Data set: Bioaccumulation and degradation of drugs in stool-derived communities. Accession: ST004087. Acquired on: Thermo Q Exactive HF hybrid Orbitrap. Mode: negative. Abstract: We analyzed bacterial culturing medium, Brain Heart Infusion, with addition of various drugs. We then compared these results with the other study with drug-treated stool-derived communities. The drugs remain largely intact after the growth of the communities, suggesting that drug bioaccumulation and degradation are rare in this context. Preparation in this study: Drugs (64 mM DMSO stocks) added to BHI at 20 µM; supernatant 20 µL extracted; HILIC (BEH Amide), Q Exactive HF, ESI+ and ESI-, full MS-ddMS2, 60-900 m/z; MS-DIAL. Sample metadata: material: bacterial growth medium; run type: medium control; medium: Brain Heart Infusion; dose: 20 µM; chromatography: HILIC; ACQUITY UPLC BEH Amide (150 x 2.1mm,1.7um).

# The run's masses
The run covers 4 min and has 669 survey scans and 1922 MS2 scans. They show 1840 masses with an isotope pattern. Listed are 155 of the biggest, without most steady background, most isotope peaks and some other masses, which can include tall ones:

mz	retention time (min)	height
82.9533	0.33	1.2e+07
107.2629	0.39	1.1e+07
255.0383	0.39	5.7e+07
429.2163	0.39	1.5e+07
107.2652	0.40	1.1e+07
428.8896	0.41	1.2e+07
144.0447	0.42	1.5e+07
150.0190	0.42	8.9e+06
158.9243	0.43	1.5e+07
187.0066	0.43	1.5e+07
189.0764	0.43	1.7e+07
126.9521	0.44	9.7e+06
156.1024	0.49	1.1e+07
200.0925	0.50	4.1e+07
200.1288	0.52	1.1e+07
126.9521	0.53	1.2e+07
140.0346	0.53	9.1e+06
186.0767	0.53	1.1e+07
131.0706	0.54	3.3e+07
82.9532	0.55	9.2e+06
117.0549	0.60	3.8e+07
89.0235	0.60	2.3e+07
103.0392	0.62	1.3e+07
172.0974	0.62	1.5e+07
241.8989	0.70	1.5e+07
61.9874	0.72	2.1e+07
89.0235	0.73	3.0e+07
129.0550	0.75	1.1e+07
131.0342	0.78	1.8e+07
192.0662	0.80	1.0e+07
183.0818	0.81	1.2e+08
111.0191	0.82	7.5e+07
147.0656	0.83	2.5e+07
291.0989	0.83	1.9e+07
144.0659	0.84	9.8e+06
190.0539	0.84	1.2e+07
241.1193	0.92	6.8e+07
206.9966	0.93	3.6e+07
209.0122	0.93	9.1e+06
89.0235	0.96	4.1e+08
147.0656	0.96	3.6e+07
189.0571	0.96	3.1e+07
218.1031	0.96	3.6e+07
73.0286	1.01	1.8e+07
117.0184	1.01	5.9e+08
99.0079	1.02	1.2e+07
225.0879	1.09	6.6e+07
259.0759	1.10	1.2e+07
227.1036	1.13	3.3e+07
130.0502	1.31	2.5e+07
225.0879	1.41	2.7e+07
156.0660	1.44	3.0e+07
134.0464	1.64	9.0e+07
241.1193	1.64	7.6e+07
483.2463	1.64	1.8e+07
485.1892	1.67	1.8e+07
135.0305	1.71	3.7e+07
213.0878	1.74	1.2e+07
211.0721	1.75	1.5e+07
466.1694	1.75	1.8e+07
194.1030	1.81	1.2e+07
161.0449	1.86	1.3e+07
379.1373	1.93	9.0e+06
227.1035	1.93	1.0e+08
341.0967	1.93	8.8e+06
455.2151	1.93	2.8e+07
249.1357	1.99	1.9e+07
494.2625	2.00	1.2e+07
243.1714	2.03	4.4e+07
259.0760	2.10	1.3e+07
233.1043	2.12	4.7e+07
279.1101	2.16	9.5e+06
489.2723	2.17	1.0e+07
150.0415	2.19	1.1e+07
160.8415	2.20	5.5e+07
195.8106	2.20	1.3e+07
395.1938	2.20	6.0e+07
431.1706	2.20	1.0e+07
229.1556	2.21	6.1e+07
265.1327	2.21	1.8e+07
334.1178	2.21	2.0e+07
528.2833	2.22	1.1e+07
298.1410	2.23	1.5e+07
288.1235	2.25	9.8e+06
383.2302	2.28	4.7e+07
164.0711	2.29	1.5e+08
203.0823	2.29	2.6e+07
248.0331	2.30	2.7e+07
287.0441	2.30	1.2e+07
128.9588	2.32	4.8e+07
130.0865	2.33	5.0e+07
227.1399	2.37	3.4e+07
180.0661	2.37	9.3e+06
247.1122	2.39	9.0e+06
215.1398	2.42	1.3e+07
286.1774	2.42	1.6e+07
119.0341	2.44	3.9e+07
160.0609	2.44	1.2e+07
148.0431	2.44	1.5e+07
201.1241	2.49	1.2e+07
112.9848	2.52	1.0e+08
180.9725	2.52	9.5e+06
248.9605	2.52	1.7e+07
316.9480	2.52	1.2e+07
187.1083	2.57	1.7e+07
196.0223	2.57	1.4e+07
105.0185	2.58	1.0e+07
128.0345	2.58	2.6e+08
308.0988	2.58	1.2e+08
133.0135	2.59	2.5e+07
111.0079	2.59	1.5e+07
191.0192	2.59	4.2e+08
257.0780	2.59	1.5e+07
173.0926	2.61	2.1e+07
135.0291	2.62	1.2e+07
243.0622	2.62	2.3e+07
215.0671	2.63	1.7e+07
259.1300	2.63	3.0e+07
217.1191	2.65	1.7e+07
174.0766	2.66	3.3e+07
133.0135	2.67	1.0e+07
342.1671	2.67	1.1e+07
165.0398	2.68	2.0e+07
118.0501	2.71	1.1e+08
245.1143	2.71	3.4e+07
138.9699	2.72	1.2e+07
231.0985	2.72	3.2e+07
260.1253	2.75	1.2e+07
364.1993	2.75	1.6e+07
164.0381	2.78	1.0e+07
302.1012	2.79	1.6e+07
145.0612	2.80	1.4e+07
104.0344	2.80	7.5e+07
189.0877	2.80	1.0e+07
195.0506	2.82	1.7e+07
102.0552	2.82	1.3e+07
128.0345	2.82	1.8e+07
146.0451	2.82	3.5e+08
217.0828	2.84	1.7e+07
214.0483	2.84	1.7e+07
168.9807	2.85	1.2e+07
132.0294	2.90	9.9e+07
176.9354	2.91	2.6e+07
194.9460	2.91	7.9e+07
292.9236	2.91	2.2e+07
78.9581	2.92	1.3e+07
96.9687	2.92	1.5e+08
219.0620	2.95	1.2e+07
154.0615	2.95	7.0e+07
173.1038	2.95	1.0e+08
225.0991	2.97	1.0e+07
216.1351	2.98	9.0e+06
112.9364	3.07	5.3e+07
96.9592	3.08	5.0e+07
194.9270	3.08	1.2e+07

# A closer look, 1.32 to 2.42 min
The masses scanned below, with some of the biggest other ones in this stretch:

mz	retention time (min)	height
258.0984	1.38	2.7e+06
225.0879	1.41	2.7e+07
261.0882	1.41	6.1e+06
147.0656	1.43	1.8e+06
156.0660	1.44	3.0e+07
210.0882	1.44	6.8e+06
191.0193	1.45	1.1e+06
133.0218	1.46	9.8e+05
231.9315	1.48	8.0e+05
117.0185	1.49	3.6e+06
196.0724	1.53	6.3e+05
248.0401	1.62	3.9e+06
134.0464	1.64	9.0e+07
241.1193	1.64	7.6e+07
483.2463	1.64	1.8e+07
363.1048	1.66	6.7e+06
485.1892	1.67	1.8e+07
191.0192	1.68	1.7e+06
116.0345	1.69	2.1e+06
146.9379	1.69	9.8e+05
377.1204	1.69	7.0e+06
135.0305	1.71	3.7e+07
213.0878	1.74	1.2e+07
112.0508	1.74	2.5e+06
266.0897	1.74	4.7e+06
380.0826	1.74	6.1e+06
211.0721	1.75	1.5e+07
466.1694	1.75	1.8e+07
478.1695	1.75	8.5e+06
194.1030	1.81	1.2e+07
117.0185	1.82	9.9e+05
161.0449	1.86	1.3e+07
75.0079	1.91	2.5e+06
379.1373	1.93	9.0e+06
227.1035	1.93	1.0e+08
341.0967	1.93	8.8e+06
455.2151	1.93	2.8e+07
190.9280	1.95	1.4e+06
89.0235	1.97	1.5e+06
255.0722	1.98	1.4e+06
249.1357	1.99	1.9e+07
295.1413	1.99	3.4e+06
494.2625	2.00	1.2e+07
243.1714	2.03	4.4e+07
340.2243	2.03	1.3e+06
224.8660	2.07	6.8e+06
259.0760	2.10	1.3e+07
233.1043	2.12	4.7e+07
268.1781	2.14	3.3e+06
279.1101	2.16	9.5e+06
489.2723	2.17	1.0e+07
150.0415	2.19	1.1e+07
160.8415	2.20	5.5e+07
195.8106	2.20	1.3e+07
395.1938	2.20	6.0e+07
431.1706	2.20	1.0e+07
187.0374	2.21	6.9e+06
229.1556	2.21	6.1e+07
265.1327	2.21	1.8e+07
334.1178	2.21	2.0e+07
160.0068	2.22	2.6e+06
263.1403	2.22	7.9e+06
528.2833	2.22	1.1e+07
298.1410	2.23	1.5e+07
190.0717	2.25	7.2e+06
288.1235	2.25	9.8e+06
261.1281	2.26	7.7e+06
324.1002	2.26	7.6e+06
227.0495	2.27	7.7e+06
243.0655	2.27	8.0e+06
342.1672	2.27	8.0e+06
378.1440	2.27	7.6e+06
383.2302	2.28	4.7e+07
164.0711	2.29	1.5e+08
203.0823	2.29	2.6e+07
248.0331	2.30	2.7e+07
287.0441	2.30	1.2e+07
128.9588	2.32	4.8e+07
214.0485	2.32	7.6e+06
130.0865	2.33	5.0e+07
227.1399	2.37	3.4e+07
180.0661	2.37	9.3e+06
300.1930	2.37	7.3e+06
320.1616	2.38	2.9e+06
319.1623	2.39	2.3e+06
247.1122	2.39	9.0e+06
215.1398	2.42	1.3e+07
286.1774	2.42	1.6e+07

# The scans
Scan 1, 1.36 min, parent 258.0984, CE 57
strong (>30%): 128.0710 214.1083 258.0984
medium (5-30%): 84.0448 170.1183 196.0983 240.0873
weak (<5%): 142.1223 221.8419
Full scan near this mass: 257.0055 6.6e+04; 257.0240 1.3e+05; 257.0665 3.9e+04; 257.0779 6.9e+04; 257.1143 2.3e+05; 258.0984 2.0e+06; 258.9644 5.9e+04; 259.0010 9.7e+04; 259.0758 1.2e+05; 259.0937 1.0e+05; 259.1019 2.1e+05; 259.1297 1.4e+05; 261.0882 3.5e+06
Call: Best ion formula, uncertain: C11H16NO6-. (p = 0.52).
Peaks:
- 84.0448: C4H6NO- loss of C7H10O5
- 128.0710: C6H10NO2- loss of C5H6O4
- 142.1223: C8H16NO- loss of C3O5
- 170.1183: C9H16NO2- loss of C2O4
- 196.0983: C10H14NO3- loss of CH2O3
- 214.1083: C10H16NO4- loss of CO2
- 240.0873: C11H14NO5- loss of H2O
- 258.0984: C11H16NO6- precursor
Candidates for C11H17NO6 [M-H]-, with the chance of each:
- 2-(oxane-2-carbonylamino)pentanedioic acid, O=C(O)CCC(NC(=O)C1CCCCO1)C(=O)O 0.05
- O=C(O)CCC(C(=O)O)N1CCCCC1C(=O)O (in silico) 0.04
- 2-[(2-methyloxolane-2-carbonyl)amino]pentanedioic acid, CC1(C(=O)NC(CCC(=O)O)C(=O)O)CCCO1 0.04
- not listed 0.87

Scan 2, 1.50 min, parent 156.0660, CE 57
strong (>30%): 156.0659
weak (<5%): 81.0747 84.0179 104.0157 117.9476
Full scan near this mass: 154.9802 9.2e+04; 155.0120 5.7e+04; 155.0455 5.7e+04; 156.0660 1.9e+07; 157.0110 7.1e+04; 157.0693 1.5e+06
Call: Best ion formula, uncertain: C7H10NO3-. A better scan would help confirm this.

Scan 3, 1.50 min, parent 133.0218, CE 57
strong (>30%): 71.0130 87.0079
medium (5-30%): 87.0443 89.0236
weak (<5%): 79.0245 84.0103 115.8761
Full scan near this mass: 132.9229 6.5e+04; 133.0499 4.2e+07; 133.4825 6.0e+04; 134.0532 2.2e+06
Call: Not annotated. The spectrum may be mixed.

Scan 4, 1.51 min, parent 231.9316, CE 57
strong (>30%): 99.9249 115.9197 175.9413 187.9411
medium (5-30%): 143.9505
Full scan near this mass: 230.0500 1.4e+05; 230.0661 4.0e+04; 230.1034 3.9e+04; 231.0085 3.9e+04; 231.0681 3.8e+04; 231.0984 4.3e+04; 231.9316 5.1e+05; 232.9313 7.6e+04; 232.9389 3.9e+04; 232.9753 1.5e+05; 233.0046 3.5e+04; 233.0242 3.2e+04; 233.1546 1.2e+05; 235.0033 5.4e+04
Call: Likely inorganic or metal-containing ion. (p = 0.65)

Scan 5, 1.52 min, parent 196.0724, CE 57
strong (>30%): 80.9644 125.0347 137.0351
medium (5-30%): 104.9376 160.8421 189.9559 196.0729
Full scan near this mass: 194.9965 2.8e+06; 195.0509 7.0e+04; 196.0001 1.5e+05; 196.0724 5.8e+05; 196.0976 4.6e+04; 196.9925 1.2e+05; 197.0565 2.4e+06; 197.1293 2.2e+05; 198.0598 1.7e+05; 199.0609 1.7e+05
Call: Likely formula C8H11N3O3 ([M-H]-, ion C8H10N3O3-). (p = 0.91).
Peaks:
- 125.0347: C5H5N2O2- loss of C3H5NO
- 137.0351: C6H5N2O2- loss of C2H5NO
- 196.0729: C8H10N3O3- precursor

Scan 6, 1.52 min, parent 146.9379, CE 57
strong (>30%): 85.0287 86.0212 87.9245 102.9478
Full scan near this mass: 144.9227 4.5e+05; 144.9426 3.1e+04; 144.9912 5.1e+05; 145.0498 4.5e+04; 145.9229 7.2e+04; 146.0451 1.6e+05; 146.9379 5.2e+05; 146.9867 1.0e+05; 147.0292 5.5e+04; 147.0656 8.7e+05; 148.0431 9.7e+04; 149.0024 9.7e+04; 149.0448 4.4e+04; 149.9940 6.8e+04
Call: Likely inorganic or metal-containing ion. (p = 0.80) The spectrum may be mixed.

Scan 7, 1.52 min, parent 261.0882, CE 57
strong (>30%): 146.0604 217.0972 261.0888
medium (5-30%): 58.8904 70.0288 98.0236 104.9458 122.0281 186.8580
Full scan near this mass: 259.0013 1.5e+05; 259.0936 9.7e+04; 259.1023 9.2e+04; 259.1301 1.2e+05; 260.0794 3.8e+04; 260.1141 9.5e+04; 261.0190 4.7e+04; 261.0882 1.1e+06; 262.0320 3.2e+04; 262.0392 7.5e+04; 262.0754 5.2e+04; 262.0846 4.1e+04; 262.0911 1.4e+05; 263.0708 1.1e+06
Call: Best ion formula, uncertain: C13H13N2O4-. (p = 0.80).
Peaks:
- 70.0288: C3H4NO- loss of C10H9NO3
- 98.0236: C4H4NO2- loss of C9H9NO2
- 146.0604: C9H8NO- loss of C4H5NO3
- 217.0972: C12H13N2O2- loss of CO2
- 261.0888: C13H13N2O4- precursor
Candidates for C13H14N2O4 [M-H]-, with the chance of each:
- O=C(O)CC1NC(=O)C(Cc2ccccc2)NC1=O 0.28
- not listed 0.72

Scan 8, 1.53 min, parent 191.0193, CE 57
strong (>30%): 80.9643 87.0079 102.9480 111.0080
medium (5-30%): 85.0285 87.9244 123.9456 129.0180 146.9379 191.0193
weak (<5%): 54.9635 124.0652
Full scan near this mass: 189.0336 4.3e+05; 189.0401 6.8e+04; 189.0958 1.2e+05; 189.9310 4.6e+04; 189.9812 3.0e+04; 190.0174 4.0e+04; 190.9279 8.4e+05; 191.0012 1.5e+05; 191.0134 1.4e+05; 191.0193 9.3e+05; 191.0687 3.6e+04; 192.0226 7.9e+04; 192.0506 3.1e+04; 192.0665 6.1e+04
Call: Likely Citric acid, O=C(O)CC(O)(CC(=O)O)C(=O)O (C6H8O7, [M-H]-). The spectrum may be mixed.

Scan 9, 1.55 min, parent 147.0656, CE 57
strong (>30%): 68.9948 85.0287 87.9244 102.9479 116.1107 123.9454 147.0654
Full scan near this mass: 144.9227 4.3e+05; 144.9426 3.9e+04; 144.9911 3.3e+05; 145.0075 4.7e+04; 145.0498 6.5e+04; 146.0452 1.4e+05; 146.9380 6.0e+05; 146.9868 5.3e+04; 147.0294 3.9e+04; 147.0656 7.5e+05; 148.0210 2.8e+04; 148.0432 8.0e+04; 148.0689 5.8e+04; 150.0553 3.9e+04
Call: Composition C6H11O4-; not identified further. A better scan would help confirm this. Some main peaks are unassigned, so the spectrum may be mixed.

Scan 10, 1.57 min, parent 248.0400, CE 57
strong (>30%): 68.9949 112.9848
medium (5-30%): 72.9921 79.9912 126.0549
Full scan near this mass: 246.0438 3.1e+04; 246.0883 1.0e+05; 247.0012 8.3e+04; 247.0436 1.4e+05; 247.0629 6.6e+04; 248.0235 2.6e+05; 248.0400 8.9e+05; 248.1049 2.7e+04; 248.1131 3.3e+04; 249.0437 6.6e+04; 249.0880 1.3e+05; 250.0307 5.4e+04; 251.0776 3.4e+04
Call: [M+CF3COO]- of C5H5N5; best candidate, uncertain: Adenine, Nc1nc[nH]c2ncnc1-2. Another ion of the same compound would help confirm this. (p = 0.61).
Peaks:
- 68.9949: CF3- loss of C6H5N5O2
- 112.9848: C2F3O2- loss of C5H5N5

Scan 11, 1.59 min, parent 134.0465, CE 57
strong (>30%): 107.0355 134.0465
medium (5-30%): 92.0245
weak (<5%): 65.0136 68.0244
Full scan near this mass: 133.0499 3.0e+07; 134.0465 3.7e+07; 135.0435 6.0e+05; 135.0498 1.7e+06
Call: Comes out with scan 10, and the two masses fit one molecule, C5H5N5, as [M+CF3COO]- there and [M-H]- here. [M-H]- of C5H5N5; best candidate, uncertain: Adenine, Nc1nc[nH]c2ncnc1-2. A better scan would help confirm this. (p = 0.61).
Peaks:
- 65.0136: C3HN2- loss of C2H3N3
- 92.0245: C4H2N3- loss of CH2N2
- 107.0355: C4H3N4- loss of HCN
- 134.0465: C5H4N5- precursor
Candidates for C5H5N5 [M-H]-, with the chance of each:
- Adenine, Nc1nc[nH]c2ncnc1-2 0.61
- not listed 0.39

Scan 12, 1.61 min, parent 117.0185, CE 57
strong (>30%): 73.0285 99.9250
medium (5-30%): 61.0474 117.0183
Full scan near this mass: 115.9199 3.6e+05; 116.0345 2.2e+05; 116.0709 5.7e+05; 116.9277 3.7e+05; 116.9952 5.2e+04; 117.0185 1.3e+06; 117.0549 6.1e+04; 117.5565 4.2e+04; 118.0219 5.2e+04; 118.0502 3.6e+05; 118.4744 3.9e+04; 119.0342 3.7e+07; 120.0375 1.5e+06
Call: Likely formula C4H6O4 ([M-H]-, ion C4H5O4-). (p = 0.81).
Peaks:
- 73.0285: C3H5O2- loss of CO2
- 117.0183: C4H5O4- precursor
Candidates for C4H6O4 [M-H]-, with the chance of each:
- Succinic acid, O=C(O)CCC(=O)O 0.36
- 2-(2-hydroxyoxiran-2-yl)acetic acid, O=C(O)CC1(O)CO1 0.05
- Methylmalonic acid, CC(C(=O)O)C(=O)O 0.05
- not listed 0.54

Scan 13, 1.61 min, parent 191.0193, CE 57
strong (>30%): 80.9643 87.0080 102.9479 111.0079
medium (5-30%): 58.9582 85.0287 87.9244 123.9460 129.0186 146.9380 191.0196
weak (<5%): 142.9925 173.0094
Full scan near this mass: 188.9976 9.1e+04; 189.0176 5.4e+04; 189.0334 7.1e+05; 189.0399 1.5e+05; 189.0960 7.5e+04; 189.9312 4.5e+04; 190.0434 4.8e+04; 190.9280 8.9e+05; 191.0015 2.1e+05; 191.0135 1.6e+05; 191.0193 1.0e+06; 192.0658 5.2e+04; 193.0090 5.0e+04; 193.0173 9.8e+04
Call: Likely Citric acid, O=C(O)CC(O)(CC(=O)O)C(=O)O (C6H8O7, [M-H]-). Some main peaks are unassigned, so the spectrum may be mixed. The spectrum may be mixed.

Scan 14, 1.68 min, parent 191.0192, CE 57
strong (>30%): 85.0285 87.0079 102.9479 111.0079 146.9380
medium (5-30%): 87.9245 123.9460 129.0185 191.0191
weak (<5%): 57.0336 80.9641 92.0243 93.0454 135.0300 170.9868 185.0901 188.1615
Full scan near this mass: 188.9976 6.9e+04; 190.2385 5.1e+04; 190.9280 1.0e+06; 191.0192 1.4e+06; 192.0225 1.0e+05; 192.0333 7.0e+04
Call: Likely Citric acid, O=C(O)CC(O)(CC(=O)O)C(=O)O (C6H8O7, [M-H]-). (p = 0.87). Class: Carboxylic acids and derivatives.
Peaks:
- 57.0336: C3H5O- loss of C3H2O6
- 85.0285: C4H5O2- loss of C2H2O5
- 87.0079: C3H3O3- loss of C3H4O4
- 111.0079: C5H3O3- loss of CH4O4
- 129.0185: C5H5O4- loss of CH2O3
- 135.0300: C4H7O5- loss of C2O2
- 191.0191: C6H7O7- precursor
Candidates for C6H8O7 [M-H]-, with the chance of each:
- Citric acid, O=C(O)CC(O)(CC(=O)O)C(=O)O 0.87
- not listed 0.13

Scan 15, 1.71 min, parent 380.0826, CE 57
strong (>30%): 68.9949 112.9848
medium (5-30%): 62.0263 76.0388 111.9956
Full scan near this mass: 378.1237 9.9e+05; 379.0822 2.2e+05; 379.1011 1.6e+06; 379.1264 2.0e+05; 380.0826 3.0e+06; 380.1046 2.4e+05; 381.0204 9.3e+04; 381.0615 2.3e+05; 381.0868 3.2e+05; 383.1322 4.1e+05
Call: Likely Adenosine, Nc1ncnc2c1ncn2C1OC(CO)C(O)C1O (C10H13N5O4, [M+CF3COO]-). Another ion of the same compound would help confirm this. (p = 0.73).
Peaks:
- 68.9949: CF3-
- 112.9848: C2F3O2-

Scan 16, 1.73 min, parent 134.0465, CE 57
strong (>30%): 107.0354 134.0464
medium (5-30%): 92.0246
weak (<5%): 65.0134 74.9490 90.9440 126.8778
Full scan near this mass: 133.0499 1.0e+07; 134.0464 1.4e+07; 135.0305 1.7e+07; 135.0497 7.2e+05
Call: Appears at about the same time as scan 10, and together they fit one molecule, C5H5N5, as [M+CF3COO]- there and [M-H]- here. [M-H]- of C5H5N5; best candidate, uncertain: Adenine, Nc1nc[nH]c2ncnc1-2. A better scan would help confirm this. (p = 0.61).
Peaks:
- 65.0134: C3HN2- loss of C2H3N3
- 92.0246: C4H2N3- loss of CH2N2
- 107.0354: C4H3N4- loss of HCN
- 134.0464: C5H4N5- precursor
Candidates for C5H5N5 [M-H]-, with the chance of each:
- Adenine, Nc1nc[nH]c2ncnc1-2 0.61
- not listed 0.39

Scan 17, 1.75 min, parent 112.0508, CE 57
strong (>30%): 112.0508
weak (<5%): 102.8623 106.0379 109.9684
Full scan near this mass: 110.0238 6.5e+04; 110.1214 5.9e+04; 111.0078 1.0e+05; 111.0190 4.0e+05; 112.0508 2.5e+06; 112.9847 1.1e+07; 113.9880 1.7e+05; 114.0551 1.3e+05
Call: Best ion formula, uncertain: C4H6N3O-.

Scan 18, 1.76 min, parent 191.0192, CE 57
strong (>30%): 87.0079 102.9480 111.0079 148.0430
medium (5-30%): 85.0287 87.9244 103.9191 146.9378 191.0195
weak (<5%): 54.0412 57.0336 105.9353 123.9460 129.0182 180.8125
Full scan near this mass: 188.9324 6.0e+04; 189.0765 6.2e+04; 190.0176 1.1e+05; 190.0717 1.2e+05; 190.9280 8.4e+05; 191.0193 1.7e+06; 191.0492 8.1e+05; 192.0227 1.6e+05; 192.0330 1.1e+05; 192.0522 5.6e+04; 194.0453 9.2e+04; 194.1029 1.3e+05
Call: Likely Citric acid, O=C(O)CC(O)(CC(=O)O)C(=O)O (C6H8O7, [M-H]-).

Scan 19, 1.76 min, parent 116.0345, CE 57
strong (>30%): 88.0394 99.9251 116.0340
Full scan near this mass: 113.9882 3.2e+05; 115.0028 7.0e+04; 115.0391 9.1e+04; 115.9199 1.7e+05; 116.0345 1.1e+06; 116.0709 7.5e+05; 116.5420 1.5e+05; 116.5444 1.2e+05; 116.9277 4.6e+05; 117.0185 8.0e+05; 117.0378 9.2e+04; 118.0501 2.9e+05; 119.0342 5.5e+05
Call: Composition C4H6NO3-; not identified further.

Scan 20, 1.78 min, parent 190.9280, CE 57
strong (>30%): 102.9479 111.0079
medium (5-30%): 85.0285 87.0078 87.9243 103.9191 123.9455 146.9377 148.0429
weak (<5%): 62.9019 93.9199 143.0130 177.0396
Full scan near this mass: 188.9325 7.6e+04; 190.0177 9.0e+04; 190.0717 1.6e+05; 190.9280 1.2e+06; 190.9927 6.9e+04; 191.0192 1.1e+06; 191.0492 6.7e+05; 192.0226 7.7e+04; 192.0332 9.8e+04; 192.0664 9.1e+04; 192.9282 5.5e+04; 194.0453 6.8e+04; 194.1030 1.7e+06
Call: Likely inorganic or metal-containing ion. (p = 0.80) The spectrum may be mixed.

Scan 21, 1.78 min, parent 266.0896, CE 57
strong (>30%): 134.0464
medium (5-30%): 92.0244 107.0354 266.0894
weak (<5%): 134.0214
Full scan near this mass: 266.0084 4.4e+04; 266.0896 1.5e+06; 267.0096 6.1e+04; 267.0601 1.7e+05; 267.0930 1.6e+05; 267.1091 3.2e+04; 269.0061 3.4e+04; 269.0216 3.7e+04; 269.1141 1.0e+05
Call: Comes out with scan 15, and the two masses fit one molecule, C10H13N5O4, as [M+CF3COO]- there and [M-H]- here. Likely Adenosine, Nc1ncnc2c1ncn2C1OC(CO)C(O)C1O (C10H13N5O4, [M-H]-). (p = 0.78).
Peaks:
- 92.0244: C4H2N3- loss of C6H10N2O4
- 134.0464: C5H4N5- deprotonated adenine
- 266.0894: C10H12N5O4- precursor
Candidates for C10H13N5O4 [M-H]-, with the chance of each:
- Adenosine, Nc1ncnc2c1ncn2C1OC(CO)C(O)C1O 0.78
- not listed 0.22

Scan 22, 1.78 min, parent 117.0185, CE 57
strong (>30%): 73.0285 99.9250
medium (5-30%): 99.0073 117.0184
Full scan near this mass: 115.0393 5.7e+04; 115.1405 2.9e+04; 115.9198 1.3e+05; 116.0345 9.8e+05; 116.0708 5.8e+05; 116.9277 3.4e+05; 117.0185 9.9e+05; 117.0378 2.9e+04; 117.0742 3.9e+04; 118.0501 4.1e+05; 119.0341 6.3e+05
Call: Likely Succinic acid, O=C(O)CCC(=O)O (C4H6O4, [M-H]-). (p = 0.75).
Peaks:
- 73.0285: C3H5O2- loss of CO2
- 99.0073: C4H3O3- loss of H2O
- 117.0184: C4H5O4- precursor
Candidates for C4H6O4 [M-H]-, with the chance of each:
- Succinic acid, O=C(O)CCC(=O)O 0.75
- not listed 0.25

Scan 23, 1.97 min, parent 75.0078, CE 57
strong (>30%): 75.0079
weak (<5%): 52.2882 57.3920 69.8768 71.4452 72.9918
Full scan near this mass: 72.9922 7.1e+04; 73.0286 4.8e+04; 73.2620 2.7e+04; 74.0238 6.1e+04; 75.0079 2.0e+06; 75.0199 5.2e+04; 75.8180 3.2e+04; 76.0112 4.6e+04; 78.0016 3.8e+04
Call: Composition C2H3O3-; not identified further. A better scan would help confirm this.

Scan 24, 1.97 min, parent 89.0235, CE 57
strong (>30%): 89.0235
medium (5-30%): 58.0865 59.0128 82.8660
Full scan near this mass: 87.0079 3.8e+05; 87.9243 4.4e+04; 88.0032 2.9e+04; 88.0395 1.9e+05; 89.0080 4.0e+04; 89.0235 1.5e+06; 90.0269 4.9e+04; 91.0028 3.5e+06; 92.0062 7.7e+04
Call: Best ion formula, uncertain: C3H5O3-.

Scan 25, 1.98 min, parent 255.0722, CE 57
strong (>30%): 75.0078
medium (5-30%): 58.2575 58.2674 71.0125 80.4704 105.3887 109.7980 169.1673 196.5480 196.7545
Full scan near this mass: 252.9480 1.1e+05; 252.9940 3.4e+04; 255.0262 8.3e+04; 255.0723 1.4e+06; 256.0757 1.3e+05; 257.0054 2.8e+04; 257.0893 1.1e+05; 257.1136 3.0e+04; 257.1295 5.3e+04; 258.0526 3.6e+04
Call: Best ion formula, uncertain: C8H15O9-. (p = 0.60).
Peaks:
- 71.0125: C3H3O2- loss of C5H12O7
- 75.0078: C2H3O3- loss of C6H12O6

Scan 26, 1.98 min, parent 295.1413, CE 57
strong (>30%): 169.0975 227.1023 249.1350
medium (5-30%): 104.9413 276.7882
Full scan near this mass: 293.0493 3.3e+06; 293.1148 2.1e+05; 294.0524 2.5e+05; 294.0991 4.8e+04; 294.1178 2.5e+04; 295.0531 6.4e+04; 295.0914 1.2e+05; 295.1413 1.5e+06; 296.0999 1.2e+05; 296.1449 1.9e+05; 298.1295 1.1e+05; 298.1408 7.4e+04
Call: Composition C13H19N4O4-; not identified further. Another ion of the same compound would help confirm this. (p = 0.98).
Peaks:
- 169.0975: C8H13N2O2- loss of C5H6N2O2
- 227.1023: C10H15N2O4- loss of C3H4N2
- 249.1350: C12H17N4O2- loss of CH2O2

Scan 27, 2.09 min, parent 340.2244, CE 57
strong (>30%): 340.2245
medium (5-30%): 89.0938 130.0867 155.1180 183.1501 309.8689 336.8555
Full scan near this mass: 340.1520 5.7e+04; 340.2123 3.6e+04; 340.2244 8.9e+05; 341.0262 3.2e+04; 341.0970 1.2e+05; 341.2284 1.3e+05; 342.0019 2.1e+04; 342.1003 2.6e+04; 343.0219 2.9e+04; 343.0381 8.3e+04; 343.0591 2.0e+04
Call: Likely formula C17H31N3O4 ([M-H]-, ion C17H30N3O4-). (p = 0.95).
Peaks:
- 130.0867: C6H12NO2-
- 155.1180: C8H15N2O- loss of C9H15NO3
- 183.1501: C10H19N2O- loss of C7H11NO3
- 340.2245: C17H30N3O4- precursor
Candidates for C17H31N3O4 [M-H]-, with the chance of each:
- diprotin A, CCC(C)C(N)C(=O)N1CCCC1C(=O)NC(C(=O)O)C(C)CC 0.13
- Leu-Pro-Ile, CCC(C)C(NC(=O)C1CCCN1C(=O)C(N)CC(C)C)C(=O)O 0.07
- Ile-Pro-Leu, CCC(C)C(N)C(=O)N1CCCC1C(=O)NC(CC(C)C)C(=O)O 0.04
- Leu-Pro-Leu, CC(C)CC(N)C(=O)N1CCCC1C(=O)NC(CC(C)C)C(=O)O 0.03
- not listed 0.73

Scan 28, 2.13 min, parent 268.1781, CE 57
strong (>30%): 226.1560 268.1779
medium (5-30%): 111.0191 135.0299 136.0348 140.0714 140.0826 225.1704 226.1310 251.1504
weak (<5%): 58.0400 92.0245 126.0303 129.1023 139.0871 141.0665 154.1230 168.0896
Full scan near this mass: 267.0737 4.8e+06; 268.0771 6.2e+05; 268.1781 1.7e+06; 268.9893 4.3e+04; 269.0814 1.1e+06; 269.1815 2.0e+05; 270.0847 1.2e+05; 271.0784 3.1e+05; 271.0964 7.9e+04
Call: Best ion formula, uncertain: C12H22N5O2-. (p = 0.83).
Peaks:
- 92.0245: C4H2N3- loss of C8H20N2O2
- 111.0191: C4H3N2O2- loss of C8H19N3
- 126.0303: C4H4N3O2- loss of C8H18N2
- 129.1023: C6H13N2O- loss of C6H9N3O
- 135.0299: C5H3N4O-
- 139.0871: C7H11N2O- loss of C5H11N3O
- 140.0714: C7H10NO2- loss of C5H12N4
- 140.0826: C6H10N3O- loss of C6H12N2O
- 154.1230: C9H16NO- loss of C3H6N4O
- 225.1704: C11H21N4O- loss of HNCO
- 226.1310: C9H16N5O2- loss of C3H6
- 226.1560: C11H20N3O2- loss of CH2N2
- 251.1504: C12H19N4O2- loss of NH3
- 268.1779: C12H22N5O2- precursor

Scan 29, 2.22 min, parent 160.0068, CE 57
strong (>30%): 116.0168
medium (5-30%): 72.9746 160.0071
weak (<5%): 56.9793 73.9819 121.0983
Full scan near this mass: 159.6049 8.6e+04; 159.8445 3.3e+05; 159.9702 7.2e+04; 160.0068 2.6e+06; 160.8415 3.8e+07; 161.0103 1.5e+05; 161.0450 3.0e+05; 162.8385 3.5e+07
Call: Likely formula C5H7NO3S ([M-H]-, ion C5H6NO3S-). (p = 0.99).
Peaks:
- 72.9746: C2HOS- loss of C3H5NO2
- 116.0168: C4H6NOS- loss of CO2
- 160.0071: C5H6NO3S- precursor
Candidates for C5H7NO3S [M-H]-, with the chance of each:
- 5-oxothiomorpholine-3-carboxylic acid, O=C1CSCC(C(=O)O)N1 0.14
- 3-sulfanylidenemorpholine-2-carboxylic acid, O=C(O)C1OCCNC1=S 0.03
- not listed 0.83

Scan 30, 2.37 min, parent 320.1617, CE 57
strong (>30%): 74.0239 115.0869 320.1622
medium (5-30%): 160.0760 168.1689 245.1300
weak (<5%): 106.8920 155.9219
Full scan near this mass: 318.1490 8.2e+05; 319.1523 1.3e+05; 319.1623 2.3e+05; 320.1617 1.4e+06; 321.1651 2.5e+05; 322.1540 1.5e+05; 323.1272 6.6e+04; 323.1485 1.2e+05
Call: Composition C16H22N3O4-; not identified further. (p = 1.00).
Peaks:
- 74.0239: C2H4NO2-
- 115.0869: C5H11N2O-
- 160.0760: C10H10NO- loss of C6H12N2O3
- 245.1300: C14H17N2O2- loss of C2H5NO2
- 320.1622: C16H22N3O4- precursor

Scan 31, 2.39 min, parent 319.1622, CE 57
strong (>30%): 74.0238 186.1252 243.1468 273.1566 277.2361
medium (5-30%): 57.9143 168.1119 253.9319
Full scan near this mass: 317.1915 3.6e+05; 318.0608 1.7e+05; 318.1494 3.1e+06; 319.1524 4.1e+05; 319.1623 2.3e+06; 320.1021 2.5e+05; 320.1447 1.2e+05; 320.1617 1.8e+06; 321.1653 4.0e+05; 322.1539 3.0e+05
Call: Composition C12H23N4O6-; not identified further. Another ion of the same compound would help confirm this. (p = 0.95).
Peaks:
- 74.0238: C2H4NO2-
- 168.1119: C8H14N3O- loss of C4H9NO5
- 273.1566: C11H21N4O4- loss of CH2O2

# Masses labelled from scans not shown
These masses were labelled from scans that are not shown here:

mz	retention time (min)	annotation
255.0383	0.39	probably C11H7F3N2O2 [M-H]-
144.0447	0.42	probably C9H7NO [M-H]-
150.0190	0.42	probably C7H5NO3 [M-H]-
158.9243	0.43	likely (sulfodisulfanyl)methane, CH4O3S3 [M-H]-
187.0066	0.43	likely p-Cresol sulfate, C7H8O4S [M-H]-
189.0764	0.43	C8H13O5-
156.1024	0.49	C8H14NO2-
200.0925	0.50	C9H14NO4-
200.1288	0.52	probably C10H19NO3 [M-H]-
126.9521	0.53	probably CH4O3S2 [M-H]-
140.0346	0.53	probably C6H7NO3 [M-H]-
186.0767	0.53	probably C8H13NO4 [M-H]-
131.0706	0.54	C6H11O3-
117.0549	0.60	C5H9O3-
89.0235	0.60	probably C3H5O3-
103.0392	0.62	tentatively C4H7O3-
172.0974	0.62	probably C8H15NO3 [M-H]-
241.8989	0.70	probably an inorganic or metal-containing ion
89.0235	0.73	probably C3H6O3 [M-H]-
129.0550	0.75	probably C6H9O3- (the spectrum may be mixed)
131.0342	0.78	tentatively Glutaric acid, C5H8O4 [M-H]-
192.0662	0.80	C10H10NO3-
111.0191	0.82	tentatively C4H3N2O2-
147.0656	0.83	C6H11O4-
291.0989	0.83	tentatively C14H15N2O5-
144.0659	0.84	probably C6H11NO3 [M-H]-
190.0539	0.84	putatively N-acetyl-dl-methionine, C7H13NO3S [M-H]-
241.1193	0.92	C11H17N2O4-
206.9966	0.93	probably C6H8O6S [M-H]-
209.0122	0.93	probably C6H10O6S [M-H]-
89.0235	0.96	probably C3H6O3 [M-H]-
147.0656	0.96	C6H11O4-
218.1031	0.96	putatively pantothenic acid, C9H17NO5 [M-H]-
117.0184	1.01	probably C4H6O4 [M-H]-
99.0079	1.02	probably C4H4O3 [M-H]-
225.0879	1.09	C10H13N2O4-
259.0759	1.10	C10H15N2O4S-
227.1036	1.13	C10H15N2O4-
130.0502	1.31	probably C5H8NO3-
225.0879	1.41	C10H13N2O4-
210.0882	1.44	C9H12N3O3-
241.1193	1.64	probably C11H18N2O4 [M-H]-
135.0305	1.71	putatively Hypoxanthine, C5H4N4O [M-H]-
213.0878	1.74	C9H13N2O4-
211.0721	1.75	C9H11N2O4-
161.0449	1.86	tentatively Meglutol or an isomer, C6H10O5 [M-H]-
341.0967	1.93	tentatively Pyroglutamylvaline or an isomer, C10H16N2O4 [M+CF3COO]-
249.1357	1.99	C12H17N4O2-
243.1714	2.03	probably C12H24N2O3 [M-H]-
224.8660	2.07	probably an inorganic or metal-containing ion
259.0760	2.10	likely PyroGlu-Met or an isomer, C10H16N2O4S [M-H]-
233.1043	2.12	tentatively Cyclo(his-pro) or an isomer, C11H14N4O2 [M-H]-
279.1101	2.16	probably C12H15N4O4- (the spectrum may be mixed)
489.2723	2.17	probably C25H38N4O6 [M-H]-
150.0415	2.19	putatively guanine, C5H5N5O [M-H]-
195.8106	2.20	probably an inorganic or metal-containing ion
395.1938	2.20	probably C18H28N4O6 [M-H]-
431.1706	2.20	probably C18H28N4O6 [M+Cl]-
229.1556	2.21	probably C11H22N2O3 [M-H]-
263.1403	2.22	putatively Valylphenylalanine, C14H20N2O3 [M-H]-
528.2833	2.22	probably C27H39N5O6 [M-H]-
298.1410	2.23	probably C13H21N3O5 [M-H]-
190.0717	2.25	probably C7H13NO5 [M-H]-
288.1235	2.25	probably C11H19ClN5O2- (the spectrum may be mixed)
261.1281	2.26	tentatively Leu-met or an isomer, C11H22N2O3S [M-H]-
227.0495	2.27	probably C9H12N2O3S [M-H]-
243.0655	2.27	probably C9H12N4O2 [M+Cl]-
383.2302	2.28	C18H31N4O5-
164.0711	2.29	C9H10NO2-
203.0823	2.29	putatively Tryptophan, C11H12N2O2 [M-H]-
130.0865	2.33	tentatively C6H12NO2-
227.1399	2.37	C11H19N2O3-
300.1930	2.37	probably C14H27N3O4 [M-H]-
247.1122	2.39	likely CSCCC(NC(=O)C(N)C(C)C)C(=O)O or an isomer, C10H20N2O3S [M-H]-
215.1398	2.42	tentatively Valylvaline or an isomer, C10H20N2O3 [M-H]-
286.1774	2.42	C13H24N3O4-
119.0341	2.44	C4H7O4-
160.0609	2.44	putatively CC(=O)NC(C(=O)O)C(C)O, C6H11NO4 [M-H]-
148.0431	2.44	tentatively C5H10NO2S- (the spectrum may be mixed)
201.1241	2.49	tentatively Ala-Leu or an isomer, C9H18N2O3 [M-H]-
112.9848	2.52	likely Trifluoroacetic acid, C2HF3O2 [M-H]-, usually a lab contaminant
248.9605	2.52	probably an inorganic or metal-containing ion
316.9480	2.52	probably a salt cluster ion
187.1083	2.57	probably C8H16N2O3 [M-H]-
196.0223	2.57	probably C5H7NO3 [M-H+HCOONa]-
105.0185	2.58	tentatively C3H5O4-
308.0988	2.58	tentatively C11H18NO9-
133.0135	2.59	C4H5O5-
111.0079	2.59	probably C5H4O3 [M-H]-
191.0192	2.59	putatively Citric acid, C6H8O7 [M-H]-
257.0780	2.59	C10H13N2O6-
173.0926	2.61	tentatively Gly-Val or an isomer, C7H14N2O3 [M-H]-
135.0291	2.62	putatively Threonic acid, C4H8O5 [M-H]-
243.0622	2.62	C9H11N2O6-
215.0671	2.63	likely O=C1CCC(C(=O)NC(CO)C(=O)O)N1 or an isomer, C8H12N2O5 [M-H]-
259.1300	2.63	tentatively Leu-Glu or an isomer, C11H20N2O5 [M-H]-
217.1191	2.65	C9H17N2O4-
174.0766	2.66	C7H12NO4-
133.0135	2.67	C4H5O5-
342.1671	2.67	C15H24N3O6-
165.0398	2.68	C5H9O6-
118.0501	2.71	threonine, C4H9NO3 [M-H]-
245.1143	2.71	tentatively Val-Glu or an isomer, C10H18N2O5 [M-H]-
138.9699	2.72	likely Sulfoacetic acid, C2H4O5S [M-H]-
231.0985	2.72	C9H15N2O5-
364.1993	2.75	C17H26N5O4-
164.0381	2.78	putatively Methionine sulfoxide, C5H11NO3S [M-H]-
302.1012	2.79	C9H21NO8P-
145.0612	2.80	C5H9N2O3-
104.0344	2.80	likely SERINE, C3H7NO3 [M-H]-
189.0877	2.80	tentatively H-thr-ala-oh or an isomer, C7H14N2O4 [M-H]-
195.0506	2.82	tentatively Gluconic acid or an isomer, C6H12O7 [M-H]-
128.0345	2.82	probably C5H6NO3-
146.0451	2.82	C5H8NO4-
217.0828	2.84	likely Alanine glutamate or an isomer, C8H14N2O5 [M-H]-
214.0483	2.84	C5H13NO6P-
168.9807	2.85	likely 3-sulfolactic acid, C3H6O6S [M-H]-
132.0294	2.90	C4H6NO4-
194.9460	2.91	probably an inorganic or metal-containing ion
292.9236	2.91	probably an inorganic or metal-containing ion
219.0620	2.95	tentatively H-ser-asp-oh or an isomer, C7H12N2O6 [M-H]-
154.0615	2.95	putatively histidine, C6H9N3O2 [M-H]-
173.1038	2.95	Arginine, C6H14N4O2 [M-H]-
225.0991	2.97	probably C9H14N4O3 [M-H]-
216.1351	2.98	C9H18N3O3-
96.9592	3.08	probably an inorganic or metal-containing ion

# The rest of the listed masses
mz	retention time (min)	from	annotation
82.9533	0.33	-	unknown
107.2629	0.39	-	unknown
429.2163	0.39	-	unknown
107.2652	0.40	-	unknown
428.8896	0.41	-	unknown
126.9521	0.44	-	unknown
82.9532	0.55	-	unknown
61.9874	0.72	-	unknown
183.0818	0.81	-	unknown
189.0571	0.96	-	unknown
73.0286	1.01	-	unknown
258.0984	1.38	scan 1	tentatively C11H16NO6-
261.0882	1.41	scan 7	tentatively C13H13N2O4-
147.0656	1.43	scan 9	probably C6H11O4- (the spectrum may be mixed)
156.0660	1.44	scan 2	tentatively C7H10NO3-
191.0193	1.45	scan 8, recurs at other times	likely Citric acid, C6H8O7 [M-H]- (the spectrum may be mixed) (perhaps background, or a peak's tail)
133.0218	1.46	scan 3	unknown
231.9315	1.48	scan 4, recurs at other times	probably an inorganic or metal-containing ion (perhaps background, or a peak's tail)
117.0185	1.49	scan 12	probably C4H6O4 [M-H]-
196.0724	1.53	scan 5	probably C8H11N3O3 [M-H]-
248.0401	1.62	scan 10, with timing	probably [M+CF3COO]- of the molecule that gives 134.0464 (tentatively Adenine)
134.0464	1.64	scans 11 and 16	tentatively Adenine, C5H5N5 [M-H]-
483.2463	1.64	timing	probably [2M-H]- of the molecule that gives 241.1193 (C11H18N2O4)
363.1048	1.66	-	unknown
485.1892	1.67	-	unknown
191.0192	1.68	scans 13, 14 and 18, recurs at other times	likely Citric acid, C6H8O7 [M-H]- (the spectrum may be mixed) (perhaps background, or a peak's tail)
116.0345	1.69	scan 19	probably C4H6NO3-
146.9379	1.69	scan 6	probably an inorganic or metal-containing ion
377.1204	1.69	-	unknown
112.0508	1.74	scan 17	tentatively C4H6N3O-
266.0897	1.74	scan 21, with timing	probably [M-H]- of the molecule that gives 380.0826 (likely Adenosine)
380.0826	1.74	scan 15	likely Adenosine, C10H13N5O4 [M+CF3COO]-
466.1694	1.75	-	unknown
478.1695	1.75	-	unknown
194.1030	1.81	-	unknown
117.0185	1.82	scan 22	likely Succinic acid, C4H6O4 [M-H]-
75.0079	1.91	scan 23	probably C2H3O3-
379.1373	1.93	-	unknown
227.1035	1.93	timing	probably [M-H]- of the molecule that gives 341.0967 (tentatively Pyroglutamylvaline or an isomer)
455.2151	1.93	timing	probably [2M-H]- of the molecule that gives 341.0967 (tentatively Pyroglutamylvaline or an isomer)
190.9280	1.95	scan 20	probably an inorganic or metal-containing ion
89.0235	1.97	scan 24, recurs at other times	tentatively C3H5O3- (perhaps background, or a peak's tail)
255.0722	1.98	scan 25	tentatively C8H15O9-
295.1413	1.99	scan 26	probably C13H19N4O4-
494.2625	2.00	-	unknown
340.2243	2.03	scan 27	probably C17H31N3O4 [M-H]-
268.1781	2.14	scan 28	tentatively C12H22N5O2-
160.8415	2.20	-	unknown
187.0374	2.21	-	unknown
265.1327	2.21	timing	probably [M+Cl]- of the molecule that gives 229.1556 (C11H22N2O3)
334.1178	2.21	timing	probably [M+Cl]- of the molecule that gives 298.1410 (C13H21N3O5)
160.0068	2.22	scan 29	probably C5H7NO3S [M-H]-
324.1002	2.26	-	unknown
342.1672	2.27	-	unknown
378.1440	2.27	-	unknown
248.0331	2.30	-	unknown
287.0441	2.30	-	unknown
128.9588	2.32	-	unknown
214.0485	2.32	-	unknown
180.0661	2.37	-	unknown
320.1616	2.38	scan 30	C16H22N3O4-
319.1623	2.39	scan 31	probably C12H23N4O6-
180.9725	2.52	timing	probably [M-H+HCOONa]- of the molecule that gives 112.9848 (likely Trifluoroacetic acid), usually a lab contaminant
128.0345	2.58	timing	probably [M-H]- of the molecule that gives 196.0223 (C5H7NO3)
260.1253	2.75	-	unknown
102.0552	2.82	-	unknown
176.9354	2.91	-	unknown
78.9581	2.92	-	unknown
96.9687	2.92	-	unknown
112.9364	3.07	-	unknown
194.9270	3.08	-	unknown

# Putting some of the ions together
- At 1.64 min, 2 masses probably come from one molecule, tentatively Adenine (C5H5N5): 134.0464 [M-H]- and 248.0401 [M+CF3COO]-.
- At 1.64 min, 2 masses probably come from one molecule, C11H18N2O4: 241.1193 [M-H]- and 483.2463 [2M-H]-.
- At 1.74 min, 2 masses probably come from one molecule, likely Adenosine (C10H13N5O4): 380.0826 [M+CF3COO]- and 266.0897 [M-H]-.
- At 1.93 min, 3 masses probably come from one molecule, tentatively Pyroglutamylvaline or an isomer (C10H16N2O4): 341.0967 [M+CF3COO]-, 227.1035 [M-H]- and 455.2151 [2M-H]-.
- At 2.21 min, 2 masses probably come from one molecule, C11H22N2O3: 229.1556 [M-H]- and 265.1327 [M+Cl]-.
- At 2.23 min, 2 masses probably come from one molecule, C13H21N3O5: 298.1410 [M-H]- and 334.1178 [M+Cl]-.
- At 2.52 min, 2 masses probably come from one molecule, likely Trifluoroacetic acid (C2HF3O2), usually a lab contaminant: 112.9848 [M-H]- and 180.9725 [M-H+HCOONa]-.
- At 2.57 min, 2 masses probably come from one molecule, C5H7NO3: 196.0223 [M-H+HCOONa]- and 128.0345 [M-H]-.